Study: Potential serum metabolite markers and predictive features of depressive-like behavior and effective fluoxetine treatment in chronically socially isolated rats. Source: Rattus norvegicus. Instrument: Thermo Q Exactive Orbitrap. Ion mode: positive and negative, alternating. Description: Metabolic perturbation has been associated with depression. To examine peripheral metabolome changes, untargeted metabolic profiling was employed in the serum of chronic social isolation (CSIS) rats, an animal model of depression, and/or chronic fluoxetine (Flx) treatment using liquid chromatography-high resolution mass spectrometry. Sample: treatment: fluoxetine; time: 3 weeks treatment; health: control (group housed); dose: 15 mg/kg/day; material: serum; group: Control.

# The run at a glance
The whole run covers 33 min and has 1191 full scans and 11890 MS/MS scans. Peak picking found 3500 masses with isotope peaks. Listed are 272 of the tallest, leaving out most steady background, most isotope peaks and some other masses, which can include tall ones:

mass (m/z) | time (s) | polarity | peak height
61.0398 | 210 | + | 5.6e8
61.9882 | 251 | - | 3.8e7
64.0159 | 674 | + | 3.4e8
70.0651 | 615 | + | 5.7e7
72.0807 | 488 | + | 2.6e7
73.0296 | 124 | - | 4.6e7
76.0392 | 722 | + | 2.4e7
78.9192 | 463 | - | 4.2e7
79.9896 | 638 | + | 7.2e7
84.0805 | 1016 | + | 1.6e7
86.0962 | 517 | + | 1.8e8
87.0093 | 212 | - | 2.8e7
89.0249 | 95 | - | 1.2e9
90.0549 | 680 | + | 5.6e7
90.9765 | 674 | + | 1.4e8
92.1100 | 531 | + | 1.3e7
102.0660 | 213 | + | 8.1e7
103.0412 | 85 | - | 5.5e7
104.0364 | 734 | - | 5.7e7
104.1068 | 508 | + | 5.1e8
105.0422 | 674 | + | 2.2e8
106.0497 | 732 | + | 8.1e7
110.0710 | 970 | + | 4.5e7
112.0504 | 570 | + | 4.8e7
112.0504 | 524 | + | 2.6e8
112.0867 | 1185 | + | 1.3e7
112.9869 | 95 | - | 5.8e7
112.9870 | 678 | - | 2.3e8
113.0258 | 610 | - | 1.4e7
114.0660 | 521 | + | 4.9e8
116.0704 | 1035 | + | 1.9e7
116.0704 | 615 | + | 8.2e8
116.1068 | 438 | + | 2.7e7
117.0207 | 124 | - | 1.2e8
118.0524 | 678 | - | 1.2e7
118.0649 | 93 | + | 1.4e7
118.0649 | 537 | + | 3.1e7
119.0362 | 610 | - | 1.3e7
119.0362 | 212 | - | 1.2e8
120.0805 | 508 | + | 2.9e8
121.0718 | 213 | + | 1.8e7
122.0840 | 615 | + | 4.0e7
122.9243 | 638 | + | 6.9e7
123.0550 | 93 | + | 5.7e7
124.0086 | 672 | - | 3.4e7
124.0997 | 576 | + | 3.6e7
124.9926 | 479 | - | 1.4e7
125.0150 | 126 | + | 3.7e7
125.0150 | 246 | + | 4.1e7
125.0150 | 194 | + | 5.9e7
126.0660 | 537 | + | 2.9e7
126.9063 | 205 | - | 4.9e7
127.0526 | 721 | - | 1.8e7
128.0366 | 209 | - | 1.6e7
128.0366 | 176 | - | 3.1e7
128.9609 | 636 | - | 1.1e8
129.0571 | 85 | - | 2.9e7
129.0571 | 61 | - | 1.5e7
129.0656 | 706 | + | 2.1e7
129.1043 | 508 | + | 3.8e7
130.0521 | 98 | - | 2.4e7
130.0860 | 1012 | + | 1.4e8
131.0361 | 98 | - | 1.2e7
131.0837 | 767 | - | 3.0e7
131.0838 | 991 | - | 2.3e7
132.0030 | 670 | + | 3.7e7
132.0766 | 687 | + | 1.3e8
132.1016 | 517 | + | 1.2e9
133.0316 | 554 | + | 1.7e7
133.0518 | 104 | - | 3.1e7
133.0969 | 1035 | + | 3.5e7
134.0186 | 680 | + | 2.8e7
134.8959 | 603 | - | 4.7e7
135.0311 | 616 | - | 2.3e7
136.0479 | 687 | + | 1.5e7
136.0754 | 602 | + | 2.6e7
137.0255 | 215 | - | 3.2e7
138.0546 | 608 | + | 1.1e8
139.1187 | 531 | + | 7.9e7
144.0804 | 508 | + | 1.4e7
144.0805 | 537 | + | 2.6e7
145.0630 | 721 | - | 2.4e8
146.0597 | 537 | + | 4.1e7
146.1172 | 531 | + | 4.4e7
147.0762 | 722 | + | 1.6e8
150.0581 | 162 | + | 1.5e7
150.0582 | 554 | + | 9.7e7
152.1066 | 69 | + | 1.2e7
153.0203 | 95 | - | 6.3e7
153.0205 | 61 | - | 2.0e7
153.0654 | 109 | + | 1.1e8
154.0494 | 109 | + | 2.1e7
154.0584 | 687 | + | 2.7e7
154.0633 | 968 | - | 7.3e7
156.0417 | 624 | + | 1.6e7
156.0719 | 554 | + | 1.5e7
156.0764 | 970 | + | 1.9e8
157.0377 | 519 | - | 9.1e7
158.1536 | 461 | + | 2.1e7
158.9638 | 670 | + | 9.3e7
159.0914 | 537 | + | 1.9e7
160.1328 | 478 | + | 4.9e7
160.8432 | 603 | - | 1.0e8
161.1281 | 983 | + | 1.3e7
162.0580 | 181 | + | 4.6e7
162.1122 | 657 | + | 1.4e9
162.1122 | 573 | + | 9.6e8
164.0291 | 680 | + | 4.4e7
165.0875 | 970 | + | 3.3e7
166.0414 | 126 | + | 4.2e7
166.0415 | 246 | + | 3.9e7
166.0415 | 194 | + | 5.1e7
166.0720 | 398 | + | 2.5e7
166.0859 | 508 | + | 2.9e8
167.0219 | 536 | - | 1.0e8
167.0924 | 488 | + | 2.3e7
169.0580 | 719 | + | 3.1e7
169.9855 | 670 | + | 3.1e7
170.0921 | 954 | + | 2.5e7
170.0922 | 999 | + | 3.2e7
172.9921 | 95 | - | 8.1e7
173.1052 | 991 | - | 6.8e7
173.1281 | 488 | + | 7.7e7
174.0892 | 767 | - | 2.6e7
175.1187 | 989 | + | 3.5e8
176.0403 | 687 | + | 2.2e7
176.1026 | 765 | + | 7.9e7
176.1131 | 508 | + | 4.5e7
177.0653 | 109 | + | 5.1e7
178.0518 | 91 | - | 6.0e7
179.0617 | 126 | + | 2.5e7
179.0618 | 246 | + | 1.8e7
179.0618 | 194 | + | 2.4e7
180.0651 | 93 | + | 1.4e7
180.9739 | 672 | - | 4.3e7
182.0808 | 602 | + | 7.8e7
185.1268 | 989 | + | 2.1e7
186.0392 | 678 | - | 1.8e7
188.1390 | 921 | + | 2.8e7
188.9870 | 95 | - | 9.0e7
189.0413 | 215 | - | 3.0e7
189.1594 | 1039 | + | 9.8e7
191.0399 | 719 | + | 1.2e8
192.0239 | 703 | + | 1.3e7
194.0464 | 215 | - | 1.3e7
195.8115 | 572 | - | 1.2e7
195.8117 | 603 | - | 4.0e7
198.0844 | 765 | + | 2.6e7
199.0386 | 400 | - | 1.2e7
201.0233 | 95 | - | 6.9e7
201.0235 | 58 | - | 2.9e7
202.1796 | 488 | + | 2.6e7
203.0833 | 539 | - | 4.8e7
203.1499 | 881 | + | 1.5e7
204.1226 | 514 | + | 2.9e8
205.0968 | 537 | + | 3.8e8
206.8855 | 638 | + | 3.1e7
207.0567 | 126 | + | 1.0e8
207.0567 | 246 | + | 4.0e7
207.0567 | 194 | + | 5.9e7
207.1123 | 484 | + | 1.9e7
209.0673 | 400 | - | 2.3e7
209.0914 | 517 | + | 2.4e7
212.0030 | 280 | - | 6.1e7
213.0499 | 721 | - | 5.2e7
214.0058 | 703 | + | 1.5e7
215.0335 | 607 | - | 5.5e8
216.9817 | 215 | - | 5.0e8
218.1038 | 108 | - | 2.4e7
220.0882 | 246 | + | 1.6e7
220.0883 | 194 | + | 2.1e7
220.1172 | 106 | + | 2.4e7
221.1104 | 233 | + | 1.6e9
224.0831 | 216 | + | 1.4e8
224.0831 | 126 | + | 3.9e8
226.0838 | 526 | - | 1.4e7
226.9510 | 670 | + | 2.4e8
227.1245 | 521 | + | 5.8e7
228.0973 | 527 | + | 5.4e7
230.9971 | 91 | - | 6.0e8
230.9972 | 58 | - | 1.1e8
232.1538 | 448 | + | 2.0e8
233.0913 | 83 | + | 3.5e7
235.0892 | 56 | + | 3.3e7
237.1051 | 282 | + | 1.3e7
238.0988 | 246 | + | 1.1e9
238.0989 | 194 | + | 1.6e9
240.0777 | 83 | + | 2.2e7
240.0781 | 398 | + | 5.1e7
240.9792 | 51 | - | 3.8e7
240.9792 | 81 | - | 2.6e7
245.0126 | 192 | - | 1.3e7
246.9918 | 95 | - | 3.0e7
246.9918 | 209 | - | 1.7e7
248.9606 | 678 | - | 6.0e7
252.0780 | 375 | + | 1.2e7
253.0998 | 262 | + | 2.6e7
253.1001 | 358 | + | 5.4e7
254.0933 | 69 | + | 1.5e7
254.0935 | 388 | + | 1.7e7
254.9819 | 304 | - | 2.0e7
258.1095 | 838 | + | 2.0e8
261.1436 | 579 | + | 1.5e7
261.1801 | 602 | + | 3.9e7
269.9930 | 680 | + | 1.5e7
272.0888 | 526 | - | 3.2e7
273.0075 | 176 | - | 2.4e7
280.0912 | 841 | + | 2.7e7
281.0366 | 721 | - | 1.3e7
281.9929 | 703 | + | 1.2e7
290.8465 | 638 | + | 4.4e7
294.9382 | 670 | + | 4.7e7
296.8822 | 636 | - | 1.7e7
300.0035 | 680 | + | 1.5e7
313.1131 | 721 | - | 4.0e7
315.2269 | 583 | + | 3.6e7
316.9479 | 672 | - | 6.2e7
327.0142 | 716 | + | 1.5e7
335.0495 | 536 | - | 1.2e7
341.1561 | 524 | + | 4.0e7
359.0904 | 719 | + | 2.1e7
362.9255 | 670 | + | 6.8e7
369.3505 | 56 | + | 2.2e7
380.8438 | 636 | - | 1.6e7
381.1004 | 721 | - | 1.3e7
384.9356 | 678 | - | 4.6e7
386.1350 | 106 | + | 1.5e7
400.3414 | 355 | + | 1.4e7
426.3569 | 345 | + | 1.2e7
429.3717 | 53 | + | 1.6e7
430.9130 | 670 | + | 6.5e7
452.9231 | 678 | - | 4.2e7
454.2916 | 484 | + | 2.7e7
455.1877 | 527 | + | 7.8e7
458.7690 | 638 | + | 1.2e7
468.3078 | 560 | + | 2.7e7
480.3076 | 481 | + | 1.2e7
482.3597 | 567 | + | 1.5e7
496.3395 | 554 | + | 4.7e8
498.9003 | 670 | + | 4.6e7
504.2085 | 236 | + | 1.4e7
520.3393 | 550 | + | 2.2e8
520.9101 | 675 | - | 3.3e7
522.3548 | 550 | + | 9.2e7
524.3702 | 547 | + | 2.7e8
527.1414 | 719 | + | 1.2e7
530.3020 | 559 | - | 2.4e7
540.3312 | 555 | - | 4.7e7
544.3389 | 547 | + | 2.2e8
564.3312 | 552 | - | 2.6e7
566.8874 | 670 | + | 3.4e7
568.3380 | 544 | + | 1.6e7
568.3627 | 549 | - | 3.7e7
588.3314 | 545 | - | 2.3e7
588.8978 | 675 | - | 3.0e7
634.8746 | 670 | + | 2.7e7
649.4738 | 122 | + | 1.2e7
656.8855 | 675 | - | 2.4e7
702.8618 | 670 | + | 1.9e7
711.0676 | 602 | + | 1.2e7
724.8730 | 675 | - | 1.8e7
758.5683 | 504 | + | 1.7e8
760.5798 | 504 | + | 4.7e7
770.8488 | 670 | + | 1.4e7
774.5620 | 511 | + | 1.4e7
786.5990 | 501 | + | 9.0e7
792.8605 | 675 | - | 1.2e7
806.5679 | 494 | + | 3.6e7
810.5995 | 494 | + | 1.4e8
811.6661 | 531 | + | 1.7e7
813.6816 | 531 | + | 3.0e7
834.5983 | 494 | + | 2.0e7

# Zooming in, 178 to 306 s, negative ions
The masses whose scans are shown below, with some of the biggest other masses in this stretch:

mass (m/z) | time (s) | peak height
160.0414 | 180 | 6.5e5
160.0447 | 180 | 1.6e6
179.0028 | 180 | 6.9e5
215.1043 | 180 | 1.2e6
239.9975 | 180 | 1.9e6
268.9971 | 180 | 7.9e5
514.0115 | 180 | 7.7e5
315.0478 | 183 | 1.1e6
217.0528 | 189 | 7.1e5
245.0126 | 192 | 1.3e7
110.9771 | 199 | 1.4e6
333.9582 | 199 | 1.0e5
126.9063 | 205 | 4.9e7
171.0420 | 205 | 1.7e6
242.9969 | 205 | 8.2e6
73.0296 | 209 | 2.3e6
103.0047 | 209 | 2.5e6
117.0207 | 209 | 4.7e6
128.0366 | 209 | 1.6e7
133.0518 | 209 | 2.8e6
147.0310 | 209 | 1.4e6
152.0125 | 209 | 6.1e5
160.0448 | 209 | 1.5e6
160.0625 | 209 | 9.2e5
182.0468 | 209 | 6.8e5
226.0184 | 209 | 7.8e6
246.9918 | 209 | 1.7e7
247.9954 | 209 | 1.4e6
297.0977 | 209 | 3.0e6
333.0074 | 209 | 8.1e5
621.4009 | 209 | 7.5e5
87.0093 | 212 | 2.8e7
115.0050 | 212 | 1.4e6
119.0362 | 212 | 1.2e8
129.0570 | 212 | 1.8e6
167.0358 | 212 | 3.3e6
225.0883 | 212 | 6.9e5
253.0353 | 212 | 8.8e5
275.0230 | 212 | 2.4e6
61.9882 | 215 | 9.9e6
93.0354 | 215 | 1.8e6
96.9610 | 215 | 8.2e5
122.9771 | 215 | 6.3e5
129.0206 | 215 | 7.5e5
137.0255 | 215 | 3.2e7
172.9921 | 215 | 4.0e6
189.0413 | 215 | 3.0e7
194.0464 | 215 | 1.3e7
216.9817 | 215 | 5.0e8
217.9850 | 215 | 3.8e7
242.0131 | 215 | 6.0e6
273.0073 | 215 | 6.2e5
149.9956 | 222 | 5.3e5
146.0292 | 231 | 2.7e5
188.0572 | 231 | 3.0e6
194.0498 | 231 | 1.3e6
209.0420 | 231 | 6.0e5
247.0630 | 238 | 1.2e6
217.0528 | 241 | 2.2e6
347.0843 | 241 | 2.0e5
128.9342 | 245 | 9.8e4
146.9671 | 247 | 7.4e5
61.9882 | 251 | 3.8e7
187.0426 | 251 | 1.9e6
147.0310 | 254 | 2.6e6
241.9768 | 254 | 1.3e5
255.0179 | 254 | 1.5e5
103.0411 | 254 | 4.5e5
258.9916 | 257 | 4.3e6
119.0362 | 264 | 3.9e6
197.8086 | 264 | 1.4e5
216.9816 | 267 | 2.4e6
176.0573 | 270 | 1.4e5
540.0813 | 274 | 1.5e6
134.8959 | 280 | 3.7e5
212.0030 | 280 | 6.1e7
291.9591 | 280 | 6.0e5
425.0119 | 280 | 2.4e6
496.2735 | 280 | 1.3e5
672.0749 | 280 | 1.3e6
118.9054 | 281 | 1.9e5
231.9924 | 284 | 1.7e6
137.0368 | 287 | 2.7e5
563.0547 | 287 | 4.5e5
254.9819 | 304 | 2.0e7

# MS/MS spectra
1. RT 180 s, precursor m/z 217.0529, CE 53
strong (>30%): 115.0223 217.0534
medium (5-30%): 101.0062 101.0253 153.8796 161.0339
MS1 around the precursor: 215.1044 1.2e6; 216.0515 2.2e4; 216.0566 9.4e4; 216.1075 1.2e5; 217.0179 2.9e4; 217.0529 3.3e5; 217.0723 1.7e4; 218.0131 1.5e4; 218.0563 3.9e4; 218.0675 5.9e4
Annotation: Ranked ion formulas (unconfirmed): C9H13O4S-, score 0.16.

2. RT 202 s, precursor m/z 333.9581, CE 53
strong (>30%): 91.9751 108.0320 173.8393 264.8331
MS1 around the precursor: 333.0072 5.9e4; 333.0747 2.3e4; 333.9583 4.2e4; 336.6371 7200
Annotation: Reads as inorganic or metal-containing ion. Confidence 0.65.

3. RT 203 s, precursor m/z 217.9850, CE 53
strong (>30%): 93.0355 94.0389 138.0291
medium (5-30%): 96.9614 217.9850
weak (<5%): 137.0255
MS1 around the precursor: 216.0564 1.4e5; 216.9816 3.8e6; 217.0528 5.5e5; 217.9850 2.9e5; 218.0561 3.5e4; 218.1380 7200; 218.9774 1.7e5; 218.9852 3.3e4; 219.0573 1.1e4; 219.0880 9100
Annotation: Tentative composition C7H5O6S-. What was isolated is the M+1 isotope of that ion.

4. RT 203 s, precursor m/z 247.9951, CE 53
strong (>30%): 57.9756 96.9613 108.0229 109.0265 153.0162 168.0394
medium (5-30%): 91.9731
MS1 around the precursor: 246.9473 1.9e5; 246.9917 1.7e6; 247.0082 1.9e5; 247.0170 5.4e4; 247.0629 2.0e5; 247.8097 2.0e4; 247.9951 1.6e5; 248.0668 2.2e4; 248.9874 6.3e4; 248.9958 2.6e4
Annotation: Tentative composition C8H7O7S-. What was isolated is the M+1 isotope of that ion.

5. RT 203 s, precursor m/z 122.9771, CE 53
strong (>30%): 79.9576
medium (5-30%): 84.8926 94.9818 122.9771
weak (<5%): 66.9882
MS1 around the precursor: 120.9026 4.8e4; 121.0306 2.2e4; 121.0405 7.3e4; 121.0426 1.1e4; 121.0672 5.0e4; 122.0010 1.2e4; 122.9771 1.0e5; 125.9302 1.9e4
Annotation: Reads as inorganic or metal-containing ion. Confidence 0.65.

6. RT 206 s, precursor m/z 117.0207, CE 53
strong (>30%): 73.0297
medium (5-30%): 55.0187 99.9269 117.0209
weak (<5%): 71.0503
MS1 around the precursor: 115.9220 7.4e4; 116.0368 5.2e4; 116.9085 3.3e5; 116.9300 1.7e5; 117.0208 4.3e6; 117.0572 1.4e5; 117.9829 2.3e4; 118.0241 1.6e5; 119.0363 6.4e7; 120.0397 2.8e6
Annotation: No annotation.

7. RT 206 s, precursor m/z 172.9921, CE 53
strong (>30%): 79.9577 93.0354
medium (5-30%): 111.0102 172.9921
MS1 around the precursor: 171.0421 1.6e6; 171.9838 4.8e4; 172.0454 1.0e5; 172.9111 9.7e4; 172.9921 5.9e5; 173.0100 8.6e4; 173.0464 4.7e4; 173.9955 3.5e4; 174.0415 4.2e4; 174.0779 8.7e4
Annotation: Likely formula C6H6O4S ([M-H]-, ion C6H5O4S-). Confidence 0.86.
Candidates for C6H6O4S [M-H]-, with the chance of each:
  O-phenolsulfonic acid, O=S(=O)(O)c1ccccc1O 20%
  Phenylsulfate, O=S(=O)(O)Oc1ccccc1 18%
  Phenolsulfonic acid, O=S(=O)(O)c1ccc(O)cc1 9%
  m-Phenolsulfonic acid, O=S(=O)(O)c1cccc(O)c1 9%
  4-oxocyclohexa-1,5-diene-1-sulfonic acid, O=C1C=CC(S(=O)(=O)O)=CC1 8%
  none of these 36%
Peak formulas, by exact mass:
  m/z 93.0354 C6H5O-
  m/z 172.9921 C6H5O4S- (precursor)

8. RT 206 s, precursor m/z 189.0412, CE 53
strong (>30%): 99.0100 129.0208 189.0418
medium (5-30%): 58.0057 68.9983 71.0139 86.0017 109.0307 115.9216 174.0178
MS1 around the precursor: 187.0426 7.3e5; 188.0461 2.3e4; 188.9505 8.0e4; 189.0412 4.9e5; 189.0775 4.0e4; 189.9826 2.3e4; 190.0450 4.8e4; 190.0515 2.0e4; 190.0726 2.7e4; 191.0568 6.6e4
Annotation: Mass differences fit C2H4O2 to 129.0208.

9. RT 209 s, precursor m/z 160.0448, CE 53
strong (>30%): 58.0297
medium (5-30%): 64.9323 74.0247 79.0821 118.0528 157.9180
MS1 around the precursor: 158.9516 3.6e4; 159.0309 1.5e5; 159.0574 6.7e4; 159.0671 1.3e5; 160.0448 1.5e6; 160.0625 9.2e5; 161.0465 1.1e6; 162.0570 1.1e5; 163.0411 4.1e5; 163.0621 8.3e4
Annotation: Unassigned.

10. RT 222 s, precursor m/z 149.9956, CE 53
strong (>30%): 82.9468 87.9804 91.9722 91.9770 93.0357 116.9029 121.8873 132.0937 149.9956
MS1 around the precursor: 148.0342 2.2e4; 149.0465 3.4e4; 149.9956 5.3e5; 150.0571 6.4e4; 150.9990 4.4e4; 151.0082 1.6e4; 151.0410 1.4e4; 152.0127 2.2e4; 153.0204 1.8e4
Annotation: Reads as inorganic or metal-containing ion. Confidence 0.65.

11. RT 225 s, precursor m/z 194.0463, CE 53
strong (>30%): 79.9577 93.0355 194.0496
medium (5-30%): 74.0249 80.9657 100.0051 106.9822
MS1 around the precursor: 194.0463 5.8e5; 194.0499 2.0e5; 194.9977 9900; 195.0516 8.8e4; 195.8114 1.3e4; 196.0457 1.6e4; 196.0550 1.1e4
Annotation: Tentatively MES, O=S(=O)(O)CCN1CCOCC1 or a related isomer (C6H13NO4S, [M-H]-). Confidence 0.52.
Candidates for C6H13NO4S [M-H]-, with the chance of each:
  MES, O=S(=O)(O)CCN1CCOCC1 32%
  none of these 68%
Peak formulas, by exact mass:
  m/z 74.0249 C2H4NO2-
  m/z 80.9657 HO3S-
  m/z 93.0355 C6H5O-
  m/z 100.0051 C3H2NO3-
  m/z 194.0496 C6H12NO4S- (precursor)

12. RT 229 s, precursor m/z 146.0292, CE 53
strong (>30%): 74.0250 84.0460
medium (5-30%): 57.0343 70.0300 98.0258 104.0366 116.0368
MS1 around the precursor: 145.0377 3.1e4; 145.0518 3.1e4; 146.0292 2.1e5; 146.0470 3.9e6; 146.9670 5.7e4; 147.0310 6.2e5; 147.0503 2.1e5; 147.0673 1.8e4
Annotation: Unassigned. The spectrum may be mixed.

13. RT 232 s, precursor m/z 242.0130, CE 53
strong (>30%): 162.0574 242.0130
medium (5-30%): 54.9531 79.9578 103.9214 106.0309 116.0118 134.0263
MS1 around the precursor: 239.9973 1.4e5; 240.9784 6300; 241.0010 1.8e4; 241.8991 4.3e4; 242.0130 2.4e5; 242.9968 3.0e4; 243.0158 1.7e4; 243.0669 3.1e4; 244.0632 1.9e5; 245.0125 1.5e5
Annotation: Likely formula C9H9NO5S ([M-H]-, ion C9H8NO5S-). This scan alone may not settle the call. Confidence 0.76.
Candidates for C9H9NO5S [M-H]-, with the chance of each:
  C=CC(=O)Nc1ccc(OS(=O)(=O)O)cc1 (in silico) 11%
  O=C1CCc2cc(OS(=O)(=O)O)ccc2N1 (in silico) 3%
  none of these 86%
Peak formulas, by exact mass:
  m/z 106.0309 C6H4NO-
  m/z 162.0574 C9H8NO2-
  m/z 242.0130 C9H8NO5S- (precursor)

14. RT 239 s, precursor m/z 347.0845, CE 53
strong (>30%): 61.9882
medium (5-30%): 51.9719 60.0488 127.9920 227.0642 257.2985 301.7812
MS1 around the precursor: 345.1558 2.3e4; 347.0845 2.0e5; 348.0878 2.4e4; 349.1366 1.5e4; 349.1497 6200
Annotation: Ranked ion formulas (unconfirmed): C17H13F2N2O4-, score 0.11.

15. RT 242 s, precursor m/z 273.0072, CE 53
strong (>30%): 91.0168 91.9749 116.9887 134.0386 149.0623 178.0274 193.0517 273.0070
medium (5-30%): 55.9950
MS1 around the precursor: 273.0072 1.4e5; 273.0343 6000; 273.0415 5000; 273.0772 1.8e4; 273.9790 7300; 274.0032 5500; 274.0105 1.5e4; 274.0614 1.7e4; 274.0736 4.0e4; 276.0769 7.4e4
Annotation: Tentative composition C10H9O7S-. This scan alone may not settle the call. Confidence 0.69.
Candidates for C10H10O7S [M-H]-, with the chance of each:
  ferulic acid 4-sulfate, COc1cc(C=CC(=O)O)ccc1OS(=O)(=O)O 27%
  Isoferulic acid 3-sulfate, COc1ccc(C=CC(=O)O)cc1OS(=O)(=O)O 3%
  none of these 70%
Peak formulas, by exact mass:
  m/z 134.0386 C8H6O2-•
  m/z 178.0274 C9H6O4-•
  m/z 193.0517 C10H9O4-
  m/z 273.0070 C10H9O7S- (precursor)

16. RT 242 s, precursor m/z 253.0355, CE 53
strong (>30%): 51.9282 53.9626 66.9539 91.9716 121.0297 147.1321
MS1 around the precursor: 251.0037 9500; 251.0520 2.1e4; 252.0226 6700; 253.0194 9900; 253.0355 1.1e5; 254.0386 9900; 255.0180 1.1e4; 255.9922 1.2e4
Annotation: Reads as inorganic or metal-containing ion. Confidence 0.65.

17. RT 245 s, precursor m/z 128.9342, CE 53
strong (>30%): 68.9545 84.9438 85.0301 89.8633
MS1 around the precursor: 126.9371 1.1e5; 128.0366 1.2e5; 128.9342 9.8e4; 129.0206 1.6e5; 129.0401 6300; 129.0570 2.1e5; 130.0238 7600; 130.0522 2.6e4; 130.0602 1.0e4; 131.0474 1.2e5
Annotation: Reads as inorganic or metal-containing ion. Confidence 0.65. The spectrum may be mixed.

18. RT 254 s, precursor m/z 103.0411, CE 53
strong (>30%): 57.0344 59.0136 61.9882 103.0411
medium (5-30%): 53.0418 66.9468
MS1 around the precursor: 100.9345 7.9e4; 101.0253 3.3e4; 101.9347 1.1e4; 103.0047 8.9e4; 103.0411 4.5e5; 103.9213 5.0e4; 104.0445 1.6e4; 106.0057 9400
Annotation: Unknown.

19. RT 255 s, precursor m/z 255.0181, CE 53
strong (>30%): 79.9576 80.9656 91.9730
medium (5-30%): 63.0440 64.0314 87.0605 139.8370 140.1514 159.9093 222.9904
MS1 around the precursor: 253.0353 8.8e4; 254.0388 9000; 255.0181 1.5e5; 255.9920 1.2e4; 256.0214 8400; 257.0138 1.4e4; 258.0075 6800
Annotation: Reads as inorganic or metal-containing ion. Confidence 0.80.

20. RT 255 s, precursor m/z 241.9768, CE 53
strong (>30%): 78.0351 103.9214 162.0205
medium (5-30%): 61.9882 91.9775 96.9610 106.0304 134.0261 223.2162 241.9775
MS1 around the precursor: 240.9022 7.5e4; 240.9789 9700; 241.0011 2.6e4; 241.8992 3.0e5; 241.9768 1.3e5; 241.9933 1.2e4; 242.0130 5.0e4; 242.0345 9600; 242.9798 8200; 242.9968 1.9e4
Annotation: Tentative composition C8H4NO6S-. The spectrum may be mixed.

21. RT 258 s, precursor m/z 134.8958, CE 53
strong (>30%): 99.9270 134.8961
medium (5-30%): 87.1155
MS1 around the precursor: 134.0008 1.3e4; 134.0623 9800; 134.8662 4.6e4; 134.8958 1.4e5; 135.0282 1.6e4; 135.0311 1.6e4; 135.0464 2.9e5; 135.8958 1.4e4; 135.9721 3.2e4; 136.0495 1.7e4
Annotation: Reads as inorganic or metal-containing ion. This scan alone may not settle the call. Confidence 0.77. The spectrum may be mixed.

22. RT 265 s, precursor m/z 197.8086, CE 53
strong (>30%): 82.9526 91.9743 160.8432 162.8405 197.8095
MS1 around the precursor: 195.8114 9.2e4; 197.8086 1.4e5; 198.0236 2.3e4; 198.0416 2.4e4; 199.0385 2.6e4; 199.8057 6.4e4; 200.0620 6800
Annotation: Reads as inorganic or metal-containing ion. Confidence 0.65.

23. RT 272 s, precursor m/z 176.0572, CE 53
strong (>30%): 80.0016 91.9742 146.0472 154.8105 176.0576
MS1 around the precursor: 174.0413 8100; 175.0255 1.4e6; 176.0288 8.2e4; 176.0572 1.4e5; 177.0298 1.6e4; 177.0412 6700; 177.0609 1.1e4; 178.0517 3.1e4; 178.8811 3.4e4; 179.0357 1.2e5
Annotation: Tentative composition C7H6N5O-. This scan alone may not settle the call. Confidence 0.77.
Peak formulas, by exact mass:
  m/z 80.0016 C3N2O-•
  m/z 146.0472 C6H4N5-
  m/z 176.0576 C7H6N5O- (precursor)

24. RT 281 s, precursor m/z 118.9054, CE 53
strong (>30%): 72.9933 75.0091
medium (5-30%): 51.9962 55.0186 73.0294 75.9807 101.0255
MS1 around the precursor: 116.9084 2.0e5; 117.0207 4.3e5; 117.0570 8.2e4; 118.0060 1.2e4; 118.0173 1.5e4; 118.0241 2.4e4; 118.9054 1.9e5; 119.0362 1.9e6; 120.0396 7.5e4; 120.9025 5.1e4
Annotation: Unassigned. The spectrum may be mixed.

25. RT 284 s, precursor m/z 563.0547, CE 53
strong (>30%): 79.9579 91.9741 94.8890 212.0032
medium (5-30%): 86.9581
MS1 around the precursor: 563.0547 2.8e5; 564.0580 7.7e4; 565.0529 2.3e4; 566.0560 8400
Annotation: Reads as inorganic or metal-containing ion. Confidence 0.65.

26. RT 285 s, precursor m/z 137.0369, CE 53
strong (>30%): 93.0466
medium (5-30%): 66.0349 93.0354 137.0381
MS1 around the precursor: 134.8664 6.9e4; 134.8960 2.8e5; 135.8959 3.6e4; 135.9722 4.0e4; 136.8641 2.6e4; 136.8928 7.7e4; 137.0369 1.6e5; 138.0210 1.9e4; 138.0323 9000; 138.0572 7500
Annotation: Tentative composition C6H5N2O2-. Confidence 0.81.
Peak formulas, by exact mass:
  m/z 66.0349 C4H4N-
  m/z 93.0466 C5H5N2-

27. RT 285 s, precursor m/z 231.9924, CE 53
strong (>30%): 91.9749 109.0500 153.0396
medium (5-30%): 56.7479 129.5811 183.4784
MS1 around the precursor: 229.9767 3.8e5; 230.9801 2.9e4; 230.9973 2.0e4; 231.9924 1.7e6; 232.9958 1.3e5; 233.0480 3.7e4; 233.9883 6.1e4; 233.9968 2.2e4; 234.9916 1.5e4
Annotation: Composition C7H6NO6S-; not identified further. This scan alone may not settle the call. Some main peaks are unassigned, so the spectrum may be mixed.

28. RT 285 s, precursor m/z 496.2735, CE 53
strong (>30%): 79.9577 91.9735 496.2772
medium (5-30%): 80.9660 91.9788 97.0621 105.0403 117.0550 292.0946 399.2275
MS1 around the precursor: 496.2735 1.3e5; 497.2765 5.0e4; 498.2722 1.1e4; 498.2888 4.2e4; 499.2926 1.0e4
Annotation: Tentative composition C26H42NO6S-. This scan alone may not settle the call.

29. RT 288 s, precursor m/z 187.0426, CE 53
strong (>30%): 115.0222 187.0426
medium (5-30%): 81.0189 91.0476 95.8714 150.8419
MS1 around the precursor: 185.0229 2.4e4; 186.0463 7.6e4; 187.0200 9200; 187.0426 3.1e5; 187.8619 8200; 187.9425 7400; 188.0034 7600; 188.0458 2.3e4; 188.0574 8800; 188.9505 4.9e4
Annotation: Ranked ion formulas (unconfirmed): C8H11O3S-, score 0.38.

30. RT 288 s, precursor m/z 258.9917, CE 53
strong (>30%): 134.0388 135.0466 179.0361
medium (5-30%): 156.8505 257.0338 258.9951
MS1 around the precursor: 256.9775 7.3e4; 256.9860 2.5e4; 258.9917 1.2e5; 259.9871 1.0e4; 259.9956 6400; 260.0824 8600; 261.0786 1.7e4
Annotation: Likely formula C9H8O7S ([M-H]-, ion C9H7O7S-).

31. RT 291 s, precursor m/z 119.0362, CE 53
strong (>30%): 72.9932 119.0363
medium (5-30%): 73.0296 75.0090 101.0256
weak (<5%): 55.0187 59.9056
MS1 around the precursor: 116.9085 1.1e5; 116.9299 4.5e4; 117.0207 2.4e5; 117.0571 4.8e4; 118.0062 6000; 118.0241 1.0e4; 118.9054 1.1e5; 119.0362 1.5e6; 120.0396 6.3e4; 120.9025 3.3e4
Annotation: Mass differences fit H2O to 101.0256.

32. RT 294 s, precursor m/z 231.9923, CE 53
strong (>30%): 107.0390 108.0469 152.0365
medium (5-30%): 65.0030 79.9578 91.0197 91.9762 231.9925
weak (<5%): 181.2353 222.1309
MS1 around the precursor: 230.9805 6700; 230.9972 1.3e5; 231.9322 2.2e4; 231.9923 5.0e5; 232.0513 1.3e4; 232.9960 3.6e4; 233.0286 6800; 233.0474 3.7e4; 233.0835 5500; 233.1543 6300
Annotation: Likely formula C7H7NO6S ([M-H]-, ion C7H6NO6S-).

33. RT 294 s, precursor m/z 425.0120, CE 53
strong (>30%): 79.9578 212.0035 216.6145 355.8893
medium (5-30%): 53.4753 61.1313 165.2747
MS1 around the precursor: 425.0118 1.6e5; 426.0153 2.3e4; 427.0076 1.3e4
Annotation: Tentative composition C16H13N2O8S2-. This scan alone may not settle the call. Confidence 0.82.
Peak formulas, by exact mass:
  m/z 212.0035 C8H6NO4S-

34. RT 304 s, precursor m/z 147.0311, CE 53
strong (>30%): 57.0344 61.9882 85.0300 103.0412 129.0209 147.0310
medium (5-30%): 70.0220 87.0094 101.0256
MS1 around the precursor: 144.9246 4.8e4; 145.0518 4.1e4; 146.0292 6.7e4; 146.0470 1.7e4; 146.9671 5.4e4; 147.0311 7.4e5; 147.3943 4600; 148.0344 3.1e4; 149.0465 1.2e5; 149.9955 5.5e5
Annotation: Mass differences fit H2O to 129.0209, CO2 to 103.0412, CH2O2 to 101.0256, C2H4O2 to 87.0094.

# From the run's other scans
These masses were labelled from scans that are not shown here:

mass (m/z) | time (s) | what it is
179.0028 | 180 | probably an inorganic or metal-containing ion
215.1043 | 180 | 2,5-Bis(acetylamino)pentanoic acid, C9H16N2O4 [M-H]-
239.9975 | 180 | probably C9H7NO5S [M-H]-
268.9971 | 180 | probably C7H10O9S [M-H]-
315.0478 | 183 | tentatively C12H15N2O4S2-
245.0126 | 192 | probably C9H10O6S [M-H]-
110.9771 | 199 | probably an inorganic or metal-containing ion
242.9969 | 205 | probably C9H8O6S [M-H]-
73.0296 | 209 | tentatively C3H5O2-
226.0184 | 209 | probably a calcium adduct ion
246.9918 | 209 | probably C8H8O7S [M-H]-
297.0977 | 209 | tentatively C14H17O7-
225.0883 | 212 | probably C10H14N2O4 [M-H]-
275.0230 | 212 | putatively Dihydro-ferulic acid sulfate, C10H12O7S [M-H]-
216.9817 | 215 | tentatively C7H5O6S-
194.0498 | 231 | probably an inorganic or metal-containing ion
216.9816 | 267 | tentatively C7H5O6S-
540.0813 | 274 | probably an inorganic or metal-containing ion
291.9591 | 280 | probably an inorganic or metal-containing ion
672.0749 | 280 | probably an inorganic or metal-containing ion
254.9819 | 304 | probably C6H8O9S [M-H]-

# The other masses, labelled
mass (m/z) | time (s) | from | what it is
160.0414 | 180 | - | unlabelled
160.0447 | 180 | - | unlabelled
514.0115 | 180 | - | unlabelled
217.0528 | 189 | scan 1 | unlabelled
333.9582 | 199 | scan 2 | probably an inorganic or metal-containing ion
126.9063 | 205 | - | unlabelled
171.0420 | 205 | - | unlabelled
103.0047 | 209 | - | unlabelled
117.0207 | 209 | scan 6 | unlabelled
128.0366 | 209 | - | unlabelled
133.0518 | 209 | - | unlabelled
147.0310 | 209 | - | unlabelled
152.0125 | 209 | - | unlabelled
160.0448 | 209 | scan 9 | unlabelled
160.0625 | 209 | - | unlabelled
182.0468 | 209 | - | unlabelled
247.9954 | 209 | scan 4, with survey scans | probably an isotope peak of 246.9918
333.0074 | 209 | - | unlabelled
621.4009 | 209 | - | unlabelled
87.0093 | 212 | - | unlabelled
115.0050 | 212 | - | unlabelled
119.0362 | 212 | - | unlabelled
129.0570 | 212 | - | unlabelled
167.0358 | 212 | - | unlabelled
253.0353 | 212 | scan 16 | probably an inorganic or metal-containing ion
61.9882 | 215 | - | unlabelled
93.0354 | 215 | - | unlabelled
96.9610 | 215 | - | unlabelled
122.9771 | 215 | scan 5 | probably an inorganic or metal-containing ion
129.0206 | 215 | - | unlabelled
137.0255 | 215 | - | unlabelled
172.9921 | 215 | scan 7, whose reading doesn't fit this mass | unlabelled
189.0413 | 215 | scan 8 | unlabelled
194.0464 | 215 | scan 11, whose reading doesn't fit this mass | unlabelled
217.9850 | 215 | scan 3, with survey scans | probably an isotope peak of 216.9817
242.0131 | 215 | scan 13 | probably C9H9NO5S [M-H]-
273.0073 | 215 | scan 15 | tentatively C10H9O7S-
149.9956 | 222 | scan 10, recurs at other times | probably an inorganic or metal-containing ion (perhaps background, or a peak's tail)
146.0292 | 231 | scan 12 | unlabelled
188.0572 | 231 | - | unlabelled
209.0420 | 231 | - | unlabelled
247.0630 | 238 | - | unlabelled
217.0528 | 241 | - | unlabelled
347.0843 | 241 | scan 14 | unlabelled
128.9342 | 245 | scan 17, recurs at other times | probably an inorganic or metal-containing ion (perhaps background, or a peak's tail)
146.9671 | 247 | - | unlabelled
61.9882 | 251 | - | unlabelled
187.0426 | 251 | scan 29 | unlabelled
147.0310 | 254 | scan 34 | unlabelled
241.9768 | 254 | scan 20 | tentatively C8H4NO6S- (the spectrum may be mixed)
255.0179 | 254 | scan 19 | probably an inorganic or metal-containing ion
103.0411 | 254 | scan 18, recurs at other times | unlabelled (perhaps background, or a peak's tail)
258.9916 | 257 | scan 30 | probably C9H8O7S [M-H]-
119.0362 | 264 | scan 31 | unlabelled
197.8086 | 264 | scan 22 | probably an inorganic or metal-containing ion
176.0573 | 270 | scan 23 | tentatively C7H6N5O-
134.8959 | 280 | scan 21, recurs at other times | probably an inorganic or metal-containing ion (perhaps background, or a peak's tail)
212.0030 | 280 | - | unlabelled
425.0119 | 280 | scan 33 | tentatively C16H13N2O8S2-
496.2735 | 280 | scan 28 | tentatively C26H42NO6S-
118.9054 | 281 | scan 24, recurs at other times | unlabelled (perhaps background, or a peak's tail)
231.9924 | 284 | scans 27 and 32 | probably C7H7NO6S [M-H]-
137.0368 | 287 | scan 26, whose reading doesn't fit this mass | unlabelled
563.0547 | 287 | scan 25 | probably an inorganic or metal-containing ion